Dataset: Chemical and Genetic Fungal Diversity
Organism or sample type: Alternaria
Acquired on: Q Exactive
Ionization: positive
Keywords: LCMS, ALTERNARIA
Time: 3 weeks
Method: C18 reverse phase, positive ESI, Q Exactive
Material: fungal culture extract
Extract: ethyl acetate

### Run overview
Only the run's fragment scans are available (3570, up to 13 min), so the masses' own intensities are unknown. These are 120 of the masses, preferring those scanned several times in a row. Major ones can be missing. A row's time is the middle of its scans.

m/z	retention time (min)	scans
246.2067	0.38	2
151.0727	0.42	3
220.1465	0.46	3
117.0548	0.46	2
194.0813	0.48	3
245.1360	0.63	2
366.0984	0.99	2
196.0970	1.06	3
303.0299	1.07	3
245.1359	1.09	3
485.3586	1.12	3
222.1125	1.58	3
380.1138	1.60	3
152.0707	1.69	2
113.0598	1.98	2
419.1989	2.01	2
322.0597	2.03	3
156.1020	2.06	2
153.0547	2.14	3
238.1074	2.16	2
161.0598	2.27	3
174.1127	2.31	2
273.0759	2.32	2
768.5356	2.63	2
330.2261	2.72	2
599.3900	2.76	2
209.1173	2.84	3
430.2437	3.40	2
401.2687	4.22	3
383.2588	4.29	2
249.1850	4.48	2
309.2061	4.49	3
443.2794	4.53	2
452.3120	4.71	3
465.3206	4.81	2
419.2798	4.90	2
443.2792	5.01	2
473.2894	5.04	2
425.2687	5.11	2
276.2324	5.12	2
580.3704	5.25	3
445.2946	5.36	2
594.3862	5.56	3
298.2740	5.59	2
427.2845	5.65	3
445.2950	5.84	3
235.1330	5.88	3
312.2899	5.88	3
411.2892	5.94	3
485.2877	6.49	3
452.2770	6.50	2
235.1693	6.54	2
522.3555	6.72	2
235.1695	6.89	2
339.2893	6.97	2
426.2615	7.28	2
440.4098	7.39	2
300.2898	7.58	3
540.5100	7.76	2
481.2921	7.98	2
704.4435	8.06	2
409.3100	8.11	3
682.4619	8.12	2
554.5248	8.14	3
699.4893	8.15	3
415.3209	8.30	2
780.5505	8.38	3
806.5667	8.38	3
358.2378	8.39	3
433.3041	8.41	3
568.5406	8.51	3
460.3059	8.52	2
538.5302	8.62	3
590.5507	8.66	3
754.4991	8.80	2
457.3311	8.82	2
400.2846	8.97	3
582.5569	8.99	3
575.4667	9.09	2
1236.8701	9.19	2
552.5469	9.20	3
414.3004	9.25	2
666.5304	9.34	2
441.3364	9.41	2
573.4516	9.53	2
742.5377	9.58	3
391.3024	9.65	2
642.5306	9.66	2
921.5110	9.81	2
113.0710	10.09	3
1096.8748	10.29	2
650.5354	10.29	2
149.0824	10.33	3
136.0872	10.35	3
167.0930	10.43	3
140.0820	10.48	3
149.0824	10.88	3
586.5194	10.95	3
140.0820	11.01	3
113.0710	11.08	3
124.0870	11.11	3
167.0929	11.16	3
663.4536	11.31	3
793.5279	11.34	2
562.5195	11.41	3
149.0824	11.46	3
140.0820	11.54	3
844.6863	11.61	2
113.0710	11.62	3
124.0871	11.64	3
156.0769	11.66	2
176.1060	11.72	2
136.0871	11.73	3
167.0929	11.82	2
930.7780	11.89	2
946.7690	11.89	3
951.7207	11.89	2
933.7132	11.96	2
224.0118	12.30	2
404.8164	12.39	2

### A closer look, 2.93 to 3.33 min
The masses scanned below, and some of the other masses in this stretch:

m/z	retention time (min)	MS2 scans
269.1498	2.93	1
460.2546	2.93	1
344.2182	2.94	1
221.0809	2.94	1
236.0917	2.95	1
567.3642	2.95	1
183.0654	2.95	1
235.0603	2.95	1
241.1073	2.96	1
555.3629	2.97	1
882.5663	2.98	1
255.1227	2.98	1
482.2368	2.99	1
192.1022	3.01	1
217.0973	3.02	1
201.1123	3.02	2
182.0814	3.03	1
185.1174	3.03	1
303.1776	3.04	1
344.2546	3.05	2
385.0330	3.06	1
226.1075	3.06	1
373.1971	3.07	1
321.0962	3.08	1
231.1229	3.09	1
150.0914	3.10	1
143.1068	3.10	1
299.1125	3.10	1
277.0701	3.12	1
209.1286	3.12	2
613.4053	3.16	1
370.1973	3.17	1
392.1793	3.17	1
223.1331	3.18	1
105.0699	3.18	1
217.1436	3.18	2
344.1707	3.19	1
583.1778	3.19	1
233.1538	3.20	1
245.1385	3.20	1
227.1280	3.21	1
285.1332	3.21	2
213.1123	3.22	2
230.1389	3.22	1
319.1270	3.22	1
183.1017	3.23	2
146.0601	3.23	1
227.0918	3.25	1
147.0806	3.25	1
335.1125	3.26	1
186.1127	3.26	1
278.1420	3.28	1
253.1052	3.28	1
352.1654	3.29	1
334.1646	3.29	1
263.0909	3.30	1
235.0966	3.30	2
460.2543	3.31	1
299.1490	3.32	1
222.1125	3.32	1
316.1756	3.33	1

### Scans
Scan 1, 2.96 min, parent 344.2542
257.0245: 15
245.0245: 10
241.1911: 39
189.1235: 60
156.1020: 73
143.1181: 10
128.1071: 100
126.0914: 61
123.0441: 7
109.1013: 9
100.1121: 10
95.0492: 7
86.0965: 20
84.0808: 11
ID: Tentative composition C17H34N3O4+. Estimated probability 0.51.

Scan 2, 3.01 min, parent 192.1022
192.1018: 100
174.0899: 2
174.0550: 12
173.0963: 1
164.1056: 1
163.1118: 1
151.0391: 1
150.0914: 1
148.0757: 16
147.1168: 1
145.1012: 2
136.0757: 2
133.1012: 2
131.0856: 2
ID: Ion formula C11H14NO2+; adduct and structure open. Estimated probability 1.00.

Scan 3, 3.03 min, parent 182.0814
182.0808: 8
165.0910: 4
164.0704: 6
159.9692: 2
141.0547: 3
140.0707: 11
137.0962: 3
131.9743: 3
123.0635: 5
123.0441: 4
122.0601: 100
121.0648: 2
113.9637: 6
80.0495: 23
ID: Ion C9H12NO3+, likely [M+H]+ of C9H11NO3; structure open. Estimated probability 0.99.

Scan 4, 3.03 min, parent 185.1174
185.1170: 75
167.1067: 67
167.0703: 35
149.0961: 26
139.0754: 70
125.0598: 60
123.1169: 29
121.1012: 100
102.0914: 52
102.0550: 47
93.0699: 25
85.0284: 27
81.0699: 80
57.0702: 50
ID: Ion C10H17O3+, likely [M+H]+ of C10H16O3; structure open. Estimated probability 0.91.

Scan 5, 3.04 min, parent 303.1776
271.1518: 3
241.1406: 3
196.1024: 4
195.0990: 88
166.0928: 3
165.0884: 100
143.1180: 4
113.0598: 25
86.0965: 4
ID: [M]+ of C11H23N6O4; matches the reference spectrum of COCN(COC)c1nc(N)nc(N(COC)COC)[nH+]1. A positional isomer or stereoisomer could give the same spectrum. Class: Organoheterocyclic compounds.

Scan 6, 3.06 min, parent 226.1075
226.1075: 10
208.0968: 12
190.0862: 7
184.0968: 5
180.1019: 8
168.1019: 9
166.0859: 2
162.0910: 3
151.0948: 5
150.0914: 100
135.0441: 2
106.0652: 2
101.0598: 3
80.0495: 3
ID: Ion C11H16NO4+, likely [M+H]+ of C11H15NO4; structure open. Estimated probability 0.98.

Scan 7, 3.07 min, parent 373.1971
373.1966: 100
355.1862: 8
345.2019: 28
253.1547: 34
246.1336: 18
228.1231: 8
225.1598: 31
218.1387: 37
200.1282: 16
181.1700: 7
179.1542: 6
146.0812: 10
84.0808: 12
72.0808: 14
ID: Fragment formulas: 253.1547 C13H21N2O3+, 218.1387 C10H20NO4+. Ion C17H29N2O7+, likely [M+H]+ of C17H28N2O7; structure open. Estimated probability 0.85.

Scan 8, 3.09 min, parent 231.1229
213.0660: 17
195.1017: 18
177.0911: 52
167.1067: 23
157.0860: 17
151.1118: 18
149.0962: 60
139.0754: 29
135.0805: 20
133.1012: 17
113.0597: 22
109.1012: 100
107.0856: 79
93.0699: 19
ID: Fragments: 109.1012 C8H13+, 107.0856 C8H11+. Ion C11H19O5+, likely [M+H]+ of C11H18O5; structure open. Estimated probability 0.91.

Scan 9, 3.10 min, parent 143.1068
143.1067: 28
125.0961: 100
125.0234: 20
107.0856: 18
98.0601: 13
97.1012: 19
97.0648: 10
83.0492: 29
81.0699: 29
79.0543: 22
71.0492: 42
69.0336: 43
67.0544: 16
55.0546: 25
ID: Ion formula C8H15O2+; adduct and structure open. Estimated probability 1.00.

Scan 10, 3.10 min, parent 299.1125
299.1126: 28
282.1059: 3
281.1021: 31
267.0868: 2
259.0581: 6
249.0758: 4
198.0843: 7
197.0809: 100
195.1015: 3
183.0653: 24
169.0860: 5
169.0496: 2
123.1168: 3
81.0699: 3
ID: Ion formula C14H19O7+; adduct and structure open. Estimated probability 1.00.

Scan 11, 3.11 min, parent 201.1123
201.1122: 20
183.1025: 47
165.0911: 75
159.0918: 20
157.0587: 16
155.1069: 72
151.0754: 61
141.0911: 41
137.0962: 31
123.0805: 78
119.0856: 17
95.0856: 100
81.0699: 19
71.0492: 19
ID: Ion formula C10H17O4+; adduct and structure open. Estimated probability 0.99.

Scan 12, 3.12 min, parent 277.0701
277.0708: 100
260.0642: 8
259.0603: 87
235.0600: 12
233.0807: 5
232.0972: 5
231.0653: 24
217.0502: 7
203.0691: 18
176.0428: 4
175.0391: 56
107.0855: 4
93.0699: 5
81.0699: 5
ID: Ion C14H13O6+, likely [M+H]+ of C14H12O6; structure open. Estimated probability 0.97.

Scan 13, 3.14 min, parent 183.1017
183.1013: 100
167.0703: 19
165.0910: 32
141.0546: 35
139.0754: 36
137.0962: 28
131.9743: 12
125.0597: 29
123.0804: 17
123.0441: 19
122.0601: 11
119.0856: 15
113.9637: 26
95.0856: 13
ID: Fragments: 167.0703 C9H11O3+, 165.0910 C10H13O2+, 141.0546 C7H9O3+, 139.0754 C8H11O2+, 137.0962 C9H13O+, 125.0597 C7H9O2+. Ion formula C10H15O3+; adduct and structure open. Estimated probability 1.00.

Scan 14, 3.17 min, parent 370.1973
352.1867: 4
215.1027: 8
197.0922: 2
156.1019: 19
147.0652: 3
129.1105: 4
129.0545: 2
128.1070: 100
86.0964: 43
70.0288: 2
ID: Ion C17H28N3O6+, likely [M+H]+ of C17H27N3O6; structure open. Estimated probability 0.86. Likely class: Carboxylic acids and derivatives.

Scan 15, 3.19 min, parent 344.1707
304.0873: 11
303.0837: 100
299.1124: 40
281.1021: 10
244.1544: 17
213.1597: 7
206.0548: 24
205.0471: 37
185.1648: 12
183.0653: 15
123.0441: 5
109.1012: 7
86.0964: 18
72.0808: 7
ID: Losses from the precursor: C2H7N to 299.1124. Tentative composition C16H26NO7+. Another ion of the same compound would help confirm this. Much of the strong signal is not assigned to this ion.

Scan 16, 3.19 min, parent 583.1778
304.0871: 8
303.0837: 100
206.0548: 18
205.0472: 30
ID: Ion formula C28H32NaO12+; adduct and structure open. Estimated probability 0.99.

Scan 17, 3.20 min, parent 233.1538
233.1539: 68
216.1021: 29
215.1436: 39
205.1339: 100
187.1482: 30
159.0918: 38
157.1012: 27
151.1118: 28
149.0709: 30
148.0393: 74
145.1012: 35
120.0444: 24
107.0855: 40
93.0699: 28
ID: Losses from the precursor: H2O to 215.1436, CH2O2 to 187.1482. Fragments: 215.1436 C15H19O+, 187.1482 C14H19+, 145.1012 C11H13+, 107.0855 C8H11+. Ion formula C15H21O2+; adduct and structure open. Estimated probability 0.99.
Chance of each structure for C15H20O2 [M+H]+:
- C=C1C(=O)OC2CC3(C)CCCC(=C)C3CC12, p=10%
- Alloalantolactone, C=C1C(=O)OC2CC3(C)CCCC(C)=C3CC12, p=4%
- other, p=86%

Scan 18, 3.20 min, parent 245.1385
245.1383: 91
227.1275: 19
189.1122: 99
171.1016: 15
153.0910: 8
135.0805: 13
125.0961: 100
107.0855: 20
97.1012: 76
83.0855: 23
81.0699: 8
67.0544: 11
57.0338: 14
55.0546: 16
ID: Fragment formulas: 189.1122 C9H17O4+, 125.0961 C8H13O+. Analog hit: Diethyl 2-methyl-3-oxosuccinate | CCOC(=O)C(=O)C(C)C(=O)OCC | [M+H]+ | delta +42.0470 | +C3H6. Ion C12H21O5+, neutral C12H20O5. The formula is firmer than the structure.

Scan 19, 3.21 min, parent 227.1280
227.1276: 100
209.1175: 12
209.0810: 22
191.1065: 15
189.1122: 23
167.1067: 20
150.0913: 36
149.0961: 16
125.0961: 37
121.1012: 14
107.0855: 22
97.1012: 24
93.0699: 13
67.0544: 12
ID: Losses from the precursor: H2O to 209.1175, 2 H2O to 191.1065, C2H4O2 to 167.1067. Ion C12H19O4+, likely [M+H]+ of C12H18O4; structure open. Estimated probability 0.73.

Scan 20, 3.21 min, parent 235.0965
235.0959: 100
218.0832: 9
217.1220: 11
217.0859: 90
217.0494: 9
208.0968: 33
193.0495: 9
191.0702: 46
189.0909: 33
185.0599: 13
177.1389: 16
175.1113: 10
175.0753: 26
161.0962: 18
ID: Losses from the precursor: H2O to 217.0859, CH2O2 to 189.0909, C2H4O2 to 175.0753, C2H2O3 to 161.0962. Assigned product ions: 217.0859 C13H13O3+, 191.0702 C11H11O3+, 189.0909 C12H13O2+. Ion C13H15O4+, likely [M+H]+ of C13H14O4; structure open. Estimated probability 0.80.

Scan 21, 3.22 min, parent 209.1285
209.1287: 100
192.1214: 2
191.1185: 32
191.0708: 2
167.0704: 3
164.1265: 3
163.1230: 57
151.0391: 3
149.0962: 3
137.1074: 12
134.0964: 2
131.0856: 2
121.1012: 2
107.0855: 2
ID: Fragment formulas: 191.1185 C11H15N2O+, 163.1230 C10H15N2+, 149.0962 C10H13O+, 137.1074 C8H13N2+. Ion formula C11H17N2O2+; adduct and structure open. Estimated probability 0.98.

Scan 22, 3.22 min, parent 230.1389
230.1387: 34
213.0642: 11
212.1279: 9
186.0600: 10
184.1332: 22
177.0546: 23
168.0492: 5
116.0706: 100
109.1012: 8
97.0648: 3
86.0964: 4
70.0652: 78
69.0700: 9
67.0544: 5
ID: Peaks explained: 116.0706 C5H10NO2+, 70.0652 C4H8N+. Ion C11H20NO4+, likely [M+H]+ of C11H19NO4; structure open. Estimated probability 0.95. Likely class: Carboxylic acids and derivatives.
Chance of each structure for C11H19NO4 [M+H]+:
- CCCC(O)CC(=O)N1CCCC1C(=O)O (in silico), p=9%
- CC(C)CC(O)C(=O)N1CCCC1C(=O)O (in silico), p=5%
- other, p=86%

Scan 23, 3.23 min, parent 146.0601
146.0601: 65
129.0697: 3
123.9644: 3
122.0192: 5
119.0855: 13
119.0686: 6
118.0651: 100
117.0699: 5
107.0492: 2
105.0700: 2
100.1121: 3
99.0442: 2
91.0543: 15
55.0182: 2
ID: Fragments: 118.0651 C8H8N+, 91.0543 C7H7+. Ion formula C9H8NO+; adduct and structure open. Estimated probability 1.00.

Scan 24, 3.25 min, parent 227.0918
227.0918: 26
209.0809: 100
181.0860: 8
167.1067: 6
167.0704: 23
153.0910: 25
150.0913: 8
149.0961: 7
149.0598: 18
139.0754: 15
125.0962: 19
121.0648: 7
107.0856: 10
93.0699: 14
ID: Peaks explained: 209.0809 C11H13O4+, 167.0704 C9H11O3+, 153.0910 C9H13O2+, 125.0962 C8H13O+. Ion C11H15O5+, likely [M+H]+ of C11H14O5; structure open. Estimated probability 0.99. Likely class: Pyrans.

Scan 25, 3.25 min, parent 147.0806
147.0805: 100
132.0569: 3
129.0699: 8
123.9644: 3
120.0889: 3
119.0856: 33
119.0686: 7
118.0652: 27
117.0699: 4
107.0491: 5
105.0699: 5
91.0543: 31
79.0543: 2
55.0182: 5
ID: Ion formula C10H11O+; adduct and structure open. Estimated probability 1.00.

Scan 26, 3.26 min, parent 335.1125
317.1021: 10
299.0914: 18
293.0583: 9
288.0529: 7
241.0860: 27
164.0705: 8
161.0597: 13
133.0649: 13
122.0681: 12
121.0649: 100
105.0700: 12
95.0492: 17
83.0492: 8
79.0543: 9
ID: Fragment formulas: 299.0914 C17H15O5+, 241.0860 C15H13O3+, 121.0649 C8H9O+. Tentative composition C17H19O7+. Estimated probability 0.81.

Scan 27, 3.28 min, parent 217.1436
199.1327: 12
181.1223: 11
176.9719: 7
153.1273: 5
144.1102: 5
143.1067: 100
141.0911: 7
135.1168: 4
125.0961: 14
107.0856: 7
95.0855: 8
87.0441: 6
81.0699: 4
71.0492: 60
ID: Ion C11H21O4+, likely [M+H]+ of C11H20O4; structure open. Estimated probability 0.93.

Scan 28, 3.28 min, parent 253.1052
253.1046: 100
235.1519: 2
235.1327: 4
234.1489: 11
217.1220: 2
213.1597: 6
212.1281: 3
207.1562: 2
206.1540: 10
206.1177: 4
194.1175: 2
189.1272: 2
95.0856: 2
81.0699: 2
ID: Tentative composition C11H18NaO5+. Another ion of the same compound would help confirm this.

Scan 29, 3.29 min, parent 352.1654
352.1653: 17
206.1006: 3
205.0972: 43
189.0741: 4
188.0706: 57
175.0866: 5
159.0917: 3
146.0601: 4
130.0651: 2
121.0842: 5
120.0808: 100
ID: Putatively H-phe-trp-oh (C20H21N3O3, [M+H]+): c1ccc(CC(N)C(=O)NC(Cc2c[nH]c3ccccc23)C(=O)O)cc1. (Organic acids and derivatives > Carboxylic acids and derivatives)

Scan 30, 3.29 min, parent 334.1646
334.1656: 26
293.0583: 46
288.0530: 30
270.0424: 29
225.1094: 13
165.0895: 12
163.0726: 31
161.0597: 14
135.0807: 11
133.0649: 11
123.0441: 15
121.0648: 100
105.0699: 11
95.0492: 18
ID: Ion formula C18H24NO5+; adduct and structure open. Estimated probability 1.00.

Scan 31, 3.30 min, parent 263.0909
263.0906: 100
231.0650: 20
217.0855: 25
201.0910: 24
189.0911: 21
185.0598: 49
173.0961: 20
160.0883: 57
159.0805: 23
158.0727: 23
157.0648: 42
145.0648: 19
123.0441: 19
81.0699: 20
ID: Assigned ions: 217.0855 C13H13O3+, 201.0910 C13H13O2+, 189.0911 C12H13O2+, 185.0598 C12H9O2+, 159.0805 C11H11O+, 157.0648 C11H9O+. Ion formula C14H15O5+; adduct and structure open. Estimated probability 0.99.

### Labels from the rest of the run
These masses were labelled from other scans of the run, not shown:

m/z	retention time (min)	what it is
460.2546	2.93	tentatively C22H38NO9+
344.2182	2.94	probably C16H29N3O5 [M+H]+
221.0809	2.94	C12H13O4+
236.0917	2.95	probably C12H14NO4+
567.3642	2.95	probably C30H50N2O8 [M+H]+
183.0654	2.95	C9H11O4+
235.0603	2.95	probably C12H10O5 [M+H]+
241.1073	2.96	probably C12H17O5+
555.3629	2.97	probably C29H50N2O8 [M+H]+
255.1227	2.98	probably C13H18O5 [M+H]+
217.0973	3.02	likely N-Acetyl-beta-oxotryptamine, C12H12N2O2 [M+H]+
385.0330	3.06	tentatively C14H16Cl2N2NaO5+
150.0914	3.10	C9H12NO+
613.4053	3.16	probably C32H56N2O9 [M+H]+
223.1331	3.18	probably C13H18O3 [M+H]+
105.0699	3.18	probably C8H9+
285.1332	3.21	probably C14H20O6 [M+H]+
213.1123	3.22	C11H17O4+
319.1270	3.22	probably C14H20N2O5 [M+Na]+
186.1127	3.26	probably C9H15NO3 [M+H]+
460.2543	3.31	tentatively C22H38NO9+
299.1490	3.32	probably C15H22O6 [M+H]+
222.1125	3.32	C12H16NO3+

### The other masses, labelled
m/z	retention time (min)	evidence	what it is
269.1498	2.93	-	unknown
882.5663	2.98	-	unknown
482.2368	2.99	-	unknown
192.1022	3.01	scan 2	C11H14NO2+
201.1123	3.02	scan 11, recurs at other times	C10H17O4+ (perhaps background, or a peak's tail)
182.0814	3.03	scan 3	probably C9H11NO3 [M+H]+
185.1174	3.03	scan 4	probably C10H16O3 [M+H]+
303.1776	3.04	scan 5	putatively COCN(COC)c1nc(N)nc(N(COC)COC)[nH+]1, C11H23N6O4 [M]+, usually a lab contaminant
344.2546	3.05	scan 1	tentatively C17H34N3O4+
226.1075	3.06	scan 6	probably C11H15NO4 [M+H]+
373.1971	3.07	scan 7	probably C17H28N2O7 [M+H]+
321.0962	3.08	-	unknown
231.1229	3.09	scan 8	probably C11H18O5 [M+H]+
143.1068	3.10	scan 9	C8H15O2+
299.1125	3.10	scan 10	C14H19O7+
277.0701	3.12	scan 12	probably C14H12O6 [M+H]+
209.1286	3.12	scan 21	C11H17N2O2+
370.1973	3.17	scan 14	probably C17H27N3O6 [M+H]+
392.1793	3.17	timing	probably [M+Na]+ of the molecule that gives 370.1973 (C17H27N3O6)
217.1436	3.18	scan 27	probably C11H20O4 [M+H]+
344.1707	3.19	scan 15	tentatively C16H26NO7+ (the spectrum may be mixed)
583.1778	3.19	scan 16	C28H32NaO12+
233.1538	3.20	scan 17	C15H21O2+
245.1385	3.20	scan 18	probably C12H20O5 [M+H]+
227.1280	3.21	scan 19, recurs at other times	probably C12H18O4 [M+H]+ (perhaps background, or a peak's tail)
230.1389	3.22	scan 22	probably C11H19NO4 [M+H]+
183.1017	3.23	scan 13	C10H15O3+
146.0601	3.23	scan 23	C9H8NO+
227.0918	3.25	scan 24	probably C11H14O5 [M+H]+
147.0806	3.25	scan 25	C10H11O+
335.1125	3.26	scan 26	tentatively C17H19O7+
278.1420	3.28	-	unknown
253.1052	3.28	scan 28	tentatively C11H18NaO5+
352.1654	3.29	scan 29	putatively H-phe-trp-oh, C20H21N3O3 [M+H]+
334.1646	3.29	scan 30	C18H24NO5+
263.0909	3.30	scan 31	C14H15O5+
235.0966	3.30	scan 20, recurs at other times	probably C13H14O4 [M+H]+ (perhaps background, or a peak's tail)
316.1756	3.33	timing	probably [M+NH4]+ of the molecule that gives 299.1490 (C15H22O6)

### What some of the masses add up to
- At 3.17 min, 2 masses probably come from one molecule, C17H27N3O6: 370.1973 [M+H]+ and 392.1793 [M+Na]+.
- At 3.32 min, 2 masses probably come from one molecule, C15H22O6: 299.1490 [M+H]+ and 316.1756 [M+NH4]+.